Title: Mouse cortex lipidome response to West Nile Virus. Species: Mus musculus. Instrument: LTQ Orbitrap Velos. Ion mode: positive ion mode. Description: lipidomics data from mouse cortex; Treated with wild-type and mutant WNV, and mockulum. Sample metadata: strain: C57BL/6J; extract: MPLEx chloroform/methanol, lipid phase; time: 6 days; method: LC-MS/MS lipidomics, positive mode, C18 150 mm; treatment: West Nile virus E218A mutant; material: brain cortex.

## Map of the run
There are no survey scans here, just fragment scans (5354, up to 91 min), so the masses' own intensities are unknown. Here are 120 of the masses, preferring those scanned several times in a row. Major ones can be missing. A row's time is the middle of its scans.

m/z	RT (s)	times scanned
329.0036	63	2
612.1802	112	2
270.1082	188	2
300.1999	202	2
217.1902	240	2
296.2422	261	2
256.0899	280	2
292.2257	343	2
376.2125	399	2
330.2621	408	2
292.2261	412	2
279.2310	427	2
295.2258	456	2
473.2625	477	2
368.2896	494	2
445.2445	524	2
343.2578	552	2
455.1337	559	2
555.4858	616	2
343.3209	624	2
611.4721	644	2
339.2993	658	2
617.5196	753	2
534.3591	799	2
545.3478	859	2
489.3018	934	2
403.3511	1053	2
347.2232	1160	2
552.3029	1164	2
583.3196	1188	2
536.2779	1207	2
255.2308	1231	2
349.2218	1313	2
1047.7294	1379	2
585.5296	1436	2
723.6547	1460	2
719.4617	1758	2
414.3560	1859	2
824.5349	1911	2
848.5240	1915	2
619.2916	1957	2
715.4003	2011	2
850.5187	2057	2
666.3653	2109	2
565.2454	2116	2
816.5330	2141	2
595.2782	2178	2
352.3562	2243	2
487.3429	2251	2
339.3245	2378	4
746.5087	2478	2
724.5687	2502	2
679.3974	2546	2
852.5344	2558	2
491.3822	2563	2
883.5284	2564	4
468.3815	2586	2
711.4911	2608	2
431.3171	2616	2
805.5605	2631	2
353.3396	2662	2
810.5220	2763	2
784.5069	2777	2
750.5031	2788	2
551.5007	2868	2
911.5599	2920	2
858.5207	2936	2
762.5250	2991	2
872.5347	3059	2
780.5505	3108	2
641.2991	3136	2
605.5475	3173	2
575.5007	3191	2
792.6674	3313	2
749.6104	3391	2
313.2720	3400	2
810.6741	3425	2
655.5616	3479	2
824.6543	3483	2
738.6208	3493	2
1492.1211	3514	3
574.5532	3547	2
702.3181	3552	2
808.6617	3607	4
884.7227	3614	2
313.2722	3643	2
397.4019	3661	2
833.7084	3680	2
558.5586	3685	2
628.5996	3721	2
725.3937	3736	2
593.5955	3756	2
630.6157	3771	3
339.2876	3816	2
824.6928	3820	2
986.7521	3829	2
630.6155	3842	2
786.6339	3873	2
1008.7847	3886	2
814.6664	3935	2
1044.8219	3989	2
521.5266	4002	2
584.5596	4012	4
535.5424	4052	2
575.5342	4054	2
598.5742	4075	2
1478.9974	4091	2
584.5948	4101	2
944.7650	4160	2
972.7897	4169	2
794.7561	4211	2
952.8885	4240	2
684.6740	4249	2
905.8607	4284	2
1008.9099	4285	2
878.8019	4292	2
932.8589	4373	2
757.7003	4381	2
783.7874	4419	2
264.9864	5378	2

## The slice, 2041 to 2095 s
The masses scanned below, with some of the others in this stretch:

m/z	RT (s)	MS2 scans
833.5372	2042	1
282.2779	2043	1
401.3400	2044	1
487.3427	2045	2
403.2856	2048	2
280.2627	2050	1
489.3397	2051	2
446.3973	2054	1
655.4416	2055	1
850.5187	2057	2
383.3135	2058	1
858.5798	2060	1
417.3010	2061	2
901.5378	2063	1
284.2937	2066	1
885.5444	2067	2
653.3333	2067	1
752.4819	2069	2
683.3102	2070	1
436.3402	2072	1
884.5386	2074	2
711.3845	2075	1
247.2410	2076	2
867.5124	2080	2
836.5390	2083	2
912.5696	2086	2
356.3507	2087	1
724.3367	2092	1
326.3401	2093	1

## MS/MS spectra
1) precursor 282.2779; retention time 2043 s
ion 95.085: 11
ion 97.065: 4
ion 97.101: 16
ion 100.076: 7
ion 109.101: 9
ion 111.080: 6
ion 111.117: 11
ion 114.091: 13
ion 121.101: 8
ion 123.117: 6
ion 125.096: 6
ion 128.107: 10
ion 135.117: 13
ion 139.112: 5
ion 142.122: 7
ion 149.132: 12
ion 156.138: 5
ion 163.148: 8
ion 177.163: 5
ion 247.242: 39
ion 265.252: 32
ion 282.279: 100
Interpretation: A weak lead: FA 18:1 amide, C18H35NO, [M+H]+. Confidence 0.53.
Peaks: 95.085 C7H11+; 97.065 C6H9O+; 97.101 C7H13+; 100.076 C5H10NO+; 109.101 C8H13+; 111.080 C7H11O+; 111.117 C8H15+; 114.091 C6H12NO+; 121.101 C9H13+; 123.117 C9H15+; 125.096 C8H13O+; 128.107 C7H14NO+; 135.117 C10H15+; 139.112 C9H15O+; 142.122 C8H16NO+; 149.132 C11H17+; 156.138 C9H18NO+; 247.242 C18H31+ (H2O + NH3 lost); 265.252 C18H33O+ (NH3 lost); 282.279 C18H36NO+ (precursor)

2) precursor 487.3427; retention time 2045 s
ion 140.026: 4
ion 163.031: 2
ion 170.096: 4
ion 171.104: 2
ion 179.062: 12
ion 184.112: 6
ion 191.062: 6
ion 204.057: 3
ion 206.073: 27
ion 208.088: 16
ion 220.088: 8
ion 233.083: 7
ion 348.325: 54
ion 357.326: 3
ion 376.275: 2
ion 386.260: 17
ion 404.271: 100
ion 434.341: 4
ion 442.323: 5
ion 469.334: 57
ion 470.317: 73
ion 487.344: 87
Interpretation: Losses from the precursor: NH3 to 470.317, H2O to 469.334. Tentative formulas, best first: C30H48ClN2O+ 0.55. Top candidate: [M+H]+ of C30H47ClN2O. Under C30H48ClN2O+: peaks explained: 470.317 C30H45ClNO+, 469.334 C30H46ClN2+, 442.323 C29H45ClN+, 404.271 C25H39ClNO+, 386.260 C25H37ClN+, 348.325 C23H42NO+, 233.083 C13H14ClN2+, 220.088 C13H15ClN+, 208.088 C12H15ClN+, 206.073 C12H13ClN+, 191.062 C12H12Cl+, 184.112 C13H14N+, 179.062 C11H12Cl+, 170.096 C12H12N+. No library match.

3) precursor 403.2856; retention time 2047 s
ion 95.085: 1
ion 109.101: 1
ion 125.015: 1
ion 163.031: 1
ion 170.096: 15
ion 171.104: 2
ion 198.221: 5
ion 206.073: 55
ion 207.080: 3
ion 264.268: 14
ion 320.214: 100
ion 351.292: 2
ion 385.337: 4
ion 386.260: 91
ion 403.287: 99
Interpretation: Losses from the precursor: NH3 to 386.260. Tentative formulas, best first: C25H40ClN2+ 0.55. Top candidate: [M+H]+ of C25H39ClN2. Under C25H40ClN2+: assigned product ions: 386.260 C25H37ClN+, 320.214 C20H31ClN+, 264.268 C18H34N+, 206.073 C12H13ClN+, 198.221 C13H28N+, 170.096 C12H12N+. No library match.

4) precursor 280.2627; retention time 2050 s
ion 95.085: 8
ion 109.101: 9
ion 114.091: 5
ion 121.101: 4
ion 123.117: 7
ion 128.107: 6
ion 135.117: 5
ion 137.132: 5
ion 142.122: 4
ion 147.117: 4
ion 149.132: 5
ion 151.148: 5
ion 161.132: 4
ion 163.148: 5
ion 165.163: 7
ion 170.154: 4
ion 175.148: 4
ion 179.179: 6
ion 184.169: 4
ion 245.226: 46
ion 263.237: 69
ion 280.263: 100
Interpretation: The ion is C18H34NO+. Confidence 1.00. Class: Fatty Acyls.
Peaks: 95.085 C7H11+; 109.101 C8H13+; 114.091 C6H12NO+; 121.101 C9H13+; 123.117 C9H15+; 128.107 C7H14NO+; 135.117 C10H15+; 137.132 C10H17+; 142.122 C8H16NO+; 147.117 C11H15+; 149.132 C11H17+; 151.148 C11H19+; 163.148 C12H19+; 165.163 C12H21+; 170.154 C10H20NO+; 179.179 C13H23+; 184.169 C11H22NO+ (C7H12 lost); 245.226 C18H29+ (H2O + NH3 lost); 263.237 C18H31O+ (NH3 lost); 280.263 C18H34NO+ (precursor)

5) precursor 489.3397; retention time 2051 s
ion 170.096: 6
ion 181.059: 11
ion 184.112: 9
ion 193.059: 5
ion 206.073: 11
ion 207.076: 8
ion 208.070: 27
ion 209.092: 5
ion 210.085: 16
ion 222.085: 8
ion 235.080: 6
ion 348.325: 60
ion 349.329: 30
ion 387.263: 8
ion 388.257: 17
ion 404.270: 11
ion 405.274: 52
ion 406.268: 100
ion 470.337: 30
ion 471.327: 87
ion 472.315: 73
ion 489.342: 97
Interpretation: Losses from the precursor: NH3 to 472.315. By mass alone: 170.096 C12H12N+. Formula: undetermined. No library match.

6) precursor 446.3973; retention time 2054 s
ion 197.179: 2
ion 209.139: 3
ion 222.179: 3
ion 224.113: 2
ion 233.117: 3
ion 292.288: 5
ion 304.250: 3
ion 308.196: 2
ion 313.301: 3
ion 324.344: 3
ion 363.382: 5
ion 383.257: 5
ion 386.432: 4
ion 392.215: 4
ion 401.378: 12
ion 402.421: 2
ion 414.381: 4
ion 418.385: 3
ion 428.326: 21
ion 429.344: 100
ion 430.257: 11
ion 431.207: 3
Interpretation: Best ion formula, uncertain: C29H52NO2+. Much of the strong signal is not assigned to this ion.

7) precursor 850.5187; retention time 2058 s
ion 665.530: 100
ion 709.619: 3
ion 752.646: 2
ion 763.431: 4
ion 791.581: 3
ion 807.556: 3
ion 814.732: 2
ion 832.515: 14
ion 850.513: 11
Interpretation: Probably PS 40:7;O, C46H76NO11P, as [M+H]+. This scan alone may not settle the call. Confidence 0.86.

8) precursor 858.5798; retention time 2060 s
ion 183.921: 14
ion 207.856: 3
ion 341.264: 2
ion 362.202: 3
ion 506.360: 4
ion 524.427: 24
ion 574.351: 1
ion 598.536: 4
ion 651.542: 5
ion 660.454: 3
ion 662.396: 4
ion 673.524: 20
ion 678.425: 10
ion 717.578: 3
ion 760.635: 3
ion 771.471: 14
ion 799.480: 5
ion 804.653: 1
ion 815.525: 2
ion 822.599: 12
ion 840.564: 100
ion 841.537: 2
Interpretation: Best ion formula, uncertain: C46H85NO11P+. This scan alone may not settle the call.

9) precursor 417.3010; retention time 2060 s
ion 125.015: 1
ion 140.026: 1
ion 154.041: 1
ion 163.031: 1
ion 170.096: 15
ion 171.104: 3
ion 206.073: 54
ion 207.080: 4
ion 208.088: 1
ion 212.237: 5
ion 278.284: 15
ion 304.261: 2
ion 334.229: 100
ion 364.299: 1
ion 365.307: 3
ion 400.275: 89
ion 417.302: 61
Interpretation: Losses from the precursor: NH3 to 400.275. By mass alone: 170.096 C12H12N+. Tentative formulas, best first: C26H42ClN2+ 0.47. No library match.

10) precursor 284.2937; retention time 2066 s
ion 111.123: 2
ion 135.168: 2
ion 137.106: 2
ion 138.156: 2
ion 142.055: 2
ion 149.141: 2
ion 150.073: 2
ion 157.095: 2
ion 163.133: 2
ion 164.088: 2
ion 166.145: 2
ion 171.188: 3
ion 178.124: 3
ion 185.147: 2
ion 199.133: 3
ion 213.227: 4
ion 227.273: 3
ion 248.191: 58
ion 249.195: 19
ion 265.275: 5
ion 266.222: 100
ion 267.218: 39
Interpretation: Best ion formula, uncertain: C18H38NO+. Much of the strong signal is not assigned to this ion.

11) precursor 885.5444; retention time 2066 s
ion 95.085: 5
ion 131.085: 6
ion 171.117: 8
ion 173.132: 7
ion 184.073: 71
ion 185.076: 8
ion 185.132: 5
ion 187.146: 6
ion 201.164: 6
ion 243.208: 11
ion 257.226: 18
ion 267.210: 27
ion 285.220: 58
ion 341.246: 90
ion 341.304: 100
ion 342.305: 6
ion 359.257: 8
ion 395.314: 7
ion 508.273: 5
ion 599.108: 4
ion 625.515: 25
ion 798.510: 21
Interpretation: By mass alone: 173.132 C13H17+, 171.117 C13H15+, 131.085 C10H11+. Formula: undetermined. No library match.

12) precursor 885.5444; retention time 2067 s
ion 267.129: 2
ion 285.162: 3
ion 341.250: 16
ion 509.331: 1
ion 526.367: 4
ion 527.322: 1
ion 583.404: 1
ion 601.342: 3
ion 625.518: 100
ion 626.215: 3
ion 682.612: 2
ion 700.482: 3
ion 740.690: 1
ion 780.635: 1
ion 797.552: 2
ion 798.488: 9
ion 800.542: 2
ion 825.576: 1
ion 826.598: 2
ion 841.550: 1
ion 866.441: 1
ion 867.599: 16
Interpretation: Probably PI 38:5, C47H81O13P, as [M+H]+. Confidence 0.74.

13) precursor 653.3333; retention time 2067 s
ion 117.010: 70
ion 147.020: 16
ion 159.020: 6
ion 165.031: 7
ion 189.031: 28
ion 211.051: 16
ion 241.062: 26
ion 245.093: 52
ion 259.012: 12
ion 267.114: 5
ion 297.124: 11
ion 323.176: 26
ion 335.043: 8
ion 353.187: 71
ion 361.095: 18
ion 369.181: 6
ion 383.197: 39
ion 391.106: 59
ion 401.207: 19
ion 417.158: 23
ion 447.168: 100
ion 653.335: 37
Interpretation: Best ion formula, uncertain: C34H55O8P2+. Confidence 0.57.
Peaks: 147.020 C5H8O3P+; 159.020 C6H8O3P+; 165.031 C5H10O4P+; 189.031 C7H10O4P+; 211.051 C10H12O3P+; 241.062 C11H14O4P+; 245.093 C11H18O4P+; 259.012 C6H13O7P2+; 267.114 C14H20O3P+; 297.124 C15H22O4P+; 323.176 C18H28O3P+; 335.043 C12H17O7P2+; 353.187 C19H30O4P+; 361.095 C15H23O6P2+; 369.181 C19H30O5P+; 383.197 C20H32O5P+; 391.106 C16H25O7P2+; 417.158 C19H31O6P2+; 447.168 C20H33O7P2+; 653.335 C34H55O8P2+ (precursor)

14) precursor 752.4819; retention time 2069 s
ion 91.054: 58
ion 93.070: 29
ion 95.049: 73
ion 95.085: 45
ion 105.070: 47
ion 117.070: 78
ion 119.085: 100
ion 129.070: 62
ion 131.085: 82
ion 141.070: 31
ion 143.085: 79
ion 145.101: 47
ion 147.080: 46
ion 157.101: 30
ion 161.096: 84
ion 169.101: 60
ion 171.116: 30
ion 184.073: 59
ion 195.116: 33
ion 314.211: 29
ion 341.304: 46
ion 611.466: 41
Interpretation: The ion is C41H71NO9P+. Confidence 0.95. Class: Glycerophospholipids.
Peaks: 91.054 C7H7+; 93.070 C7H9+; 95.049 C6H7O+; 95.085 C7H11+; 105.070 C8H9+; 117.070 C9H9+; 119.085 C9H11+; 129.070 C10H9+; 131.085 C10H11+; 141.070 C11H9+; 143.085 C11H11+; 145.101 C11H13+; 147.080 C10H11O+; 157.101 C12H13+; 161.096 C11H13O+; 169.101 C13H13+; 171.116 C13H15+; 184.073 C5H15NO4P+; 195.116 C15H15+; 314.211 C20H28NO2+; 341.304 C21H41O3+; 611.466 C39H63O5+

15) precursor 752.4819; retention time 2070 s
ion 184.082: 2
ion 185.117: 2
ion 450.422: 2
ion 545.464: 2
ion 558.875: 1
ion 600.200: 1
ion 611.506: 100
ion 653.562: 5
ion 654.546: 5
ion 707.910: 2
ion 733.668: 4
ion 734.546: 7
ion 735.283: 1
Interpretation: The ion is C41H71NO9P+. This scan alone may not settle the call.

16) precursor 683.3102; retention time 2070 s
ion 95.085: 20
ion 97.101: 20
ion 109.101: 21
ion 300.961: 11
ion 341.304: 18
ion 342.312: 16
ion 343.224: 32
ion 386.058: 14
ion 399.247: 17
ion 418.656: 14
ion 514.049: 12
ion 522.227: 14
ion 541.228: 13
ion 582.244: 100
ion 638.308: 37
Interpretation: By mass alone: 109.101 C8H13+, 97.101 C7H13+, 95.085 C7H11+. Formula: undetermined. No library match.

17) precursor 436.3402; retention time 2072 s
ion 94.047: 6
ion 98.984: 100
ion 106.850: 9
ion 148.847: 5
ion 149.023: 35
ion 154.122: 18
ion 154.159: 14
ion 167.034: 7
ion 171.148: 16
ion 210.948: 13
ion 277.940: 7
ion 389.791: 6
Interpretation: By mass alone: 154.159 C10H20N+, 154.122 C9H16NO+. Formula: undetermined. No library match.

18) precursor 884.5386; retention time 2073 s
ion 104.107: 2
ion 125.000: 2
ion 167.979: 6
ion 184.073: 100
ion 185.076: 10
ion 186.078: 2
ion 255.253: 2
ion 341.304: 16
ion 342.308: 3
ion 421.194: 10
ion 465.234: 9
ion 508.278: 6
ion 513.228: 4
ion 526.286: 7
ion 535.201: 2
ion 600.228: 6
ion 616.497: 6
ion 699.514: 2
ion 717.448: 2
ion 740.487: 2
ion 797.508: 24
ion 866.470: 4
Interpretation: Best ion formula, uncertain: C50H79NO10P+. This scan alone may not settle the call. Confidence 0.70.
Peaks: 184.073 C5H15NO4P+; 341.304 C21H41O3+; 421.194 C33H25+; 797.508 C47H74O8P+ (C3H5NO2 lost)

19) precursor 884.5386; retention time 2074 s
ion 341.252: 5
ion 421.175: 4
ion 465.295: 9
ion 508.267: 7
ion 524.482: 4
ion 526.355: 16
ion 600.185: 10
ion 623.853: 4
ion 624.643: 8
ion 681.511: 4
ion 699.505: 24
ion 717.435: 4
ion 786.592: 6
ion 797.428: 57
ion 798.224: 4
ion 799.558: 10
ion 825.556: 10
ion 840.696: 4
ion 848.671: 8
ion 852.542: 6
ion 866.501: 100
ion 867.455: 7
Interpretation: Best ion formula, uncertain: C50H79NO10P+. This scan alone may not settle the call.

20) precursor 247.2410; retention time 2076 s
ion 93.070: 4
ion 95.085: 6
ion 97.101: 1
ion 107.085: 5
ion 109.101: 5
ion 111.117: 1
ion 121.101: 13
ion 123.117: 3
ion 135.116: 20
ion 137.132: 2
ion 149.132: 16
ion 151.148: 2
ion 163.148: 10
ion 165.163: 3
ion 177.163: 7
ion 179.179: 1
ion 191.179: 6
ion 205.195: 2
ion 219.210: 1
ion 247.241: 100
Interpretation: The ion is C18H31+. Confidence 1.00.
Peaks: 93.070 C7H9+; 95.085 C7H11+; 97.101 C7H13+; 107.085 C8H11+; 109.101 C8H13+; 121.101 C9H13+; 123.117 C9H15+; 135.116 C10H15+; 137.132 C10H17+; 149.132 C11H17+ (C7H14 lost); 151.148 C11H19+ (C7H12 lost); 163.148 C12H19+ (C6H12 lost); 165.163 C12H21+ (C6H10 lost); 177.163 C13H21+ (C5H10 lost); 179.179 C13H23+ (C5H8 lost); 191.179 C14H23+ (C4H8 lost); 205.195 C15H25+ (C3H6 lost); 247.241 C18H31+ (precursor)

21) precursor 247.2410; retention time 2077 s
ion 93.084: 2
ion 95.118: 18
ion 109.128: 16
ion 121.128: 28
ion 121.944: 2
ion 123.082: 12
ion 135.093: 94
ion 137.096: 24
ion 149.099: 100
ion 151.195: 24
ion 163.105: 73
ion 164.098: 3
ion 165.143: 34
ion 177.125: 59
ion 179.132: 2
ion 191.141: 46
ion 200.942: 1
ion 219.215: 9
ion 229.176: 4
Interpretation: The ion is C18H31+. This scan alone may not settle the call. Much of the strong signal is not assigned to this ion.

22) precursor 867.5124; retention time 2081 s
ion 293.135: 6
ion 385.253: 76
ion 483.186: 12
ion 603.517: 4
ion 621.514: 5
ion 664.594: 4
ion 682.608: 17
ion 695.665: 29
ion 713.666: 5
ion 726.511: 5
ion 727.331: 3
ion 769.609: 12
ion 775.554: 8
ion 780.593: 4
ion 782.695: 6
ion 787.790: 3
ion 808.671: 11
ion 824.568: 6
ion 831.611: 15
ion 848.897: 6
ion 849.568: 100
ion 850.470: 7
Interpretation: Best ion formula, uncertain: C50H76O10P+. This ion alone may not settle the call. Much of the strong signal is not assigned to this ion.

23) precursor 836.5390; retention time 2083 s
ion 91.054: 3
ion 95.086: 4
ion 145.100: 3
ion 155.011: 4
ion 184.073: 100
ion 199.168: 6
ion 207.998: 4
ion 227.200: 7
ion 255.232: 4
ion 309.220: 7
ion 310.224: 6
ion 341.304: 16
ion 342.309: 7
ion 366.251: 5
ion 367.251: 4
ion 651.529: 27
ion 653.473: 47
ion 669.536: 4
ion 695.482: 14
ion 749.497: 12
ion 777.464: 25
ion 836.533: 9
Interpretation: Probably PS 40:6, C46H78NO10P, as [M+H]+. Confidence 0.89.
Peaks: 155.011 C3H8O5P+; 184.073 C5H15NO4P+; 199.168 C12H23O2+; 227.200 C14H27O2+; 309.220 C22H29O+; 341.304 C21H41O3+; 653.473 C34H70O9P+; 669.536 C43H74O3P+; 836.533 C46H79NO10P+ (precursor)

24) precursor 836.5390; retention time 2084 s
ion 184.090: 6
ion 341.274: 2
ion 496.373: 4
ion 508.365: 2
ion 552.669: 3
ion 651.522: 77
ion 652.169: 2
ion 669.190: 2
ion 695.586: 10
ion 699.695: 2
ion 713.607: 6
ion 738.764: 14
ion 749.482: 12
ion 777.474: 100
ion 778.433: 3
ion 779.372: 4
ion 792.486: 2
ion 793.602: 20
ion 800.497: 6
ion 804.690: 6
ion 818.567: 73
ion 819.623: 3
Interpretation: The ion is C46H79NO10P+. This scan alone may not settle the call.

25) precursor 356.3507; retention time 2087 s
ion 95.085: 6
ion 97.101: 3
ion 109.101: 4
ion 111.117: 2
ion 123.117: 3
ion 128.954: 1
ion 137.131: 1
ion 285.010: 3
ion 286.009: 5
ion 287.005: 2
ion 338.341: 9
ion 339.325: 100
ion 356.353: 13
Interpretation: The ion is C22H46NO2+. Confidence 1.00.
Peaks: 95.085 C7H11+; 338.341 C22H44NO+ (H2O lost); 339.325 C22H43O2+ (NH3 lost); 356.353 C22H46NO2+ (precursor)

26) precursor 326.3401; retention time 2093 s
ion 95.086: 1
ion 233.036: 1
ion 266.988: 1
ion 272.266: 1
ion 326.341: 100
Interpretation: Best ion formula, uncertain: C21H44NO+. This scan alone may not settle the call.

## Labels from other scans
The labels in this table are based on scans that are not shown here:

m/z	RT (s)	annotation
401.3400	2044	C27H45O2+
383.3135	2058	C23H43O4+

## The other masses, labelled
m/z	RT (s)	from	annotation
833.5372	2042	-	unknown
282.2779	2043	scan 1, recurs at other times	tentatively FA 18:1 amide, C18H35NO [M+H]+, usually a lab contaminant (perhaps background, or a peak's tail)
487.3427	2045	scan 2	unknown
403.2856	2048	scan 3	unknown
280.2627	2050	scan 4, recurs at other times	C18H34NO+ (perhaps background, or a peak's tail)
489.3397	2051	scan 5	unknown
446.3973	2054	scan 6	tentatively C29H52NO2+ (the spectrum may be mixed)
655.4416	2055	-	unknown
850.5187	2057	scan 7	likely PS 40:7;O, C46H76NO11P [M+H]+
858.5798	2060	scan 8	tentatively C46H85NO11P+
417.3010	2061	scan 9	unknown
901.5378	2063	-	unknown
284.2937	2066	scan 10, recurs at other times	tentatively C18H38NO+ (the spectrum may be mixed) (perhaps background, or a peak's tail)
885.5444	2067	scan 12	likely PI 38:5, C47H81O13P [M+H]+
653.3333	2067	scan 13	tentatively C34H55O8P2+
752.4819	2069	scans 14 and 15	C41H71NO9P+
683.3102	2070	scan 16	unknown
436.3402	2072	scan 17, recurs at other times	unknown (perhaps background, or a peak's tail)
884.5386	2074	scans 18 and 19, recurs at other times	tentatively C50H79NO10P+ (perhaps background, or a peak's tail)
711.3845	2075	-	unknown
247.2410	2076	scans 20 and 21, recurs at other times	C18H31+ (perhaps background, or a peak's tail)
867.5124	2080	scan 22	tentatively C50H76O10P+ (the spectrum may be mixed)
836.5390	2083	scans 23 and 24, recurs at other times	likely PS 40:6, C46H78NO10P [M+H]+ (perhaps background, or a peak's tail)
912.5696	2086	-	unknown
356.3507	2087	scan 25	C22H46NO2+
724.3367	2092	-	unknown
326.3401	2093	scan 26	tentatively C21H44NO+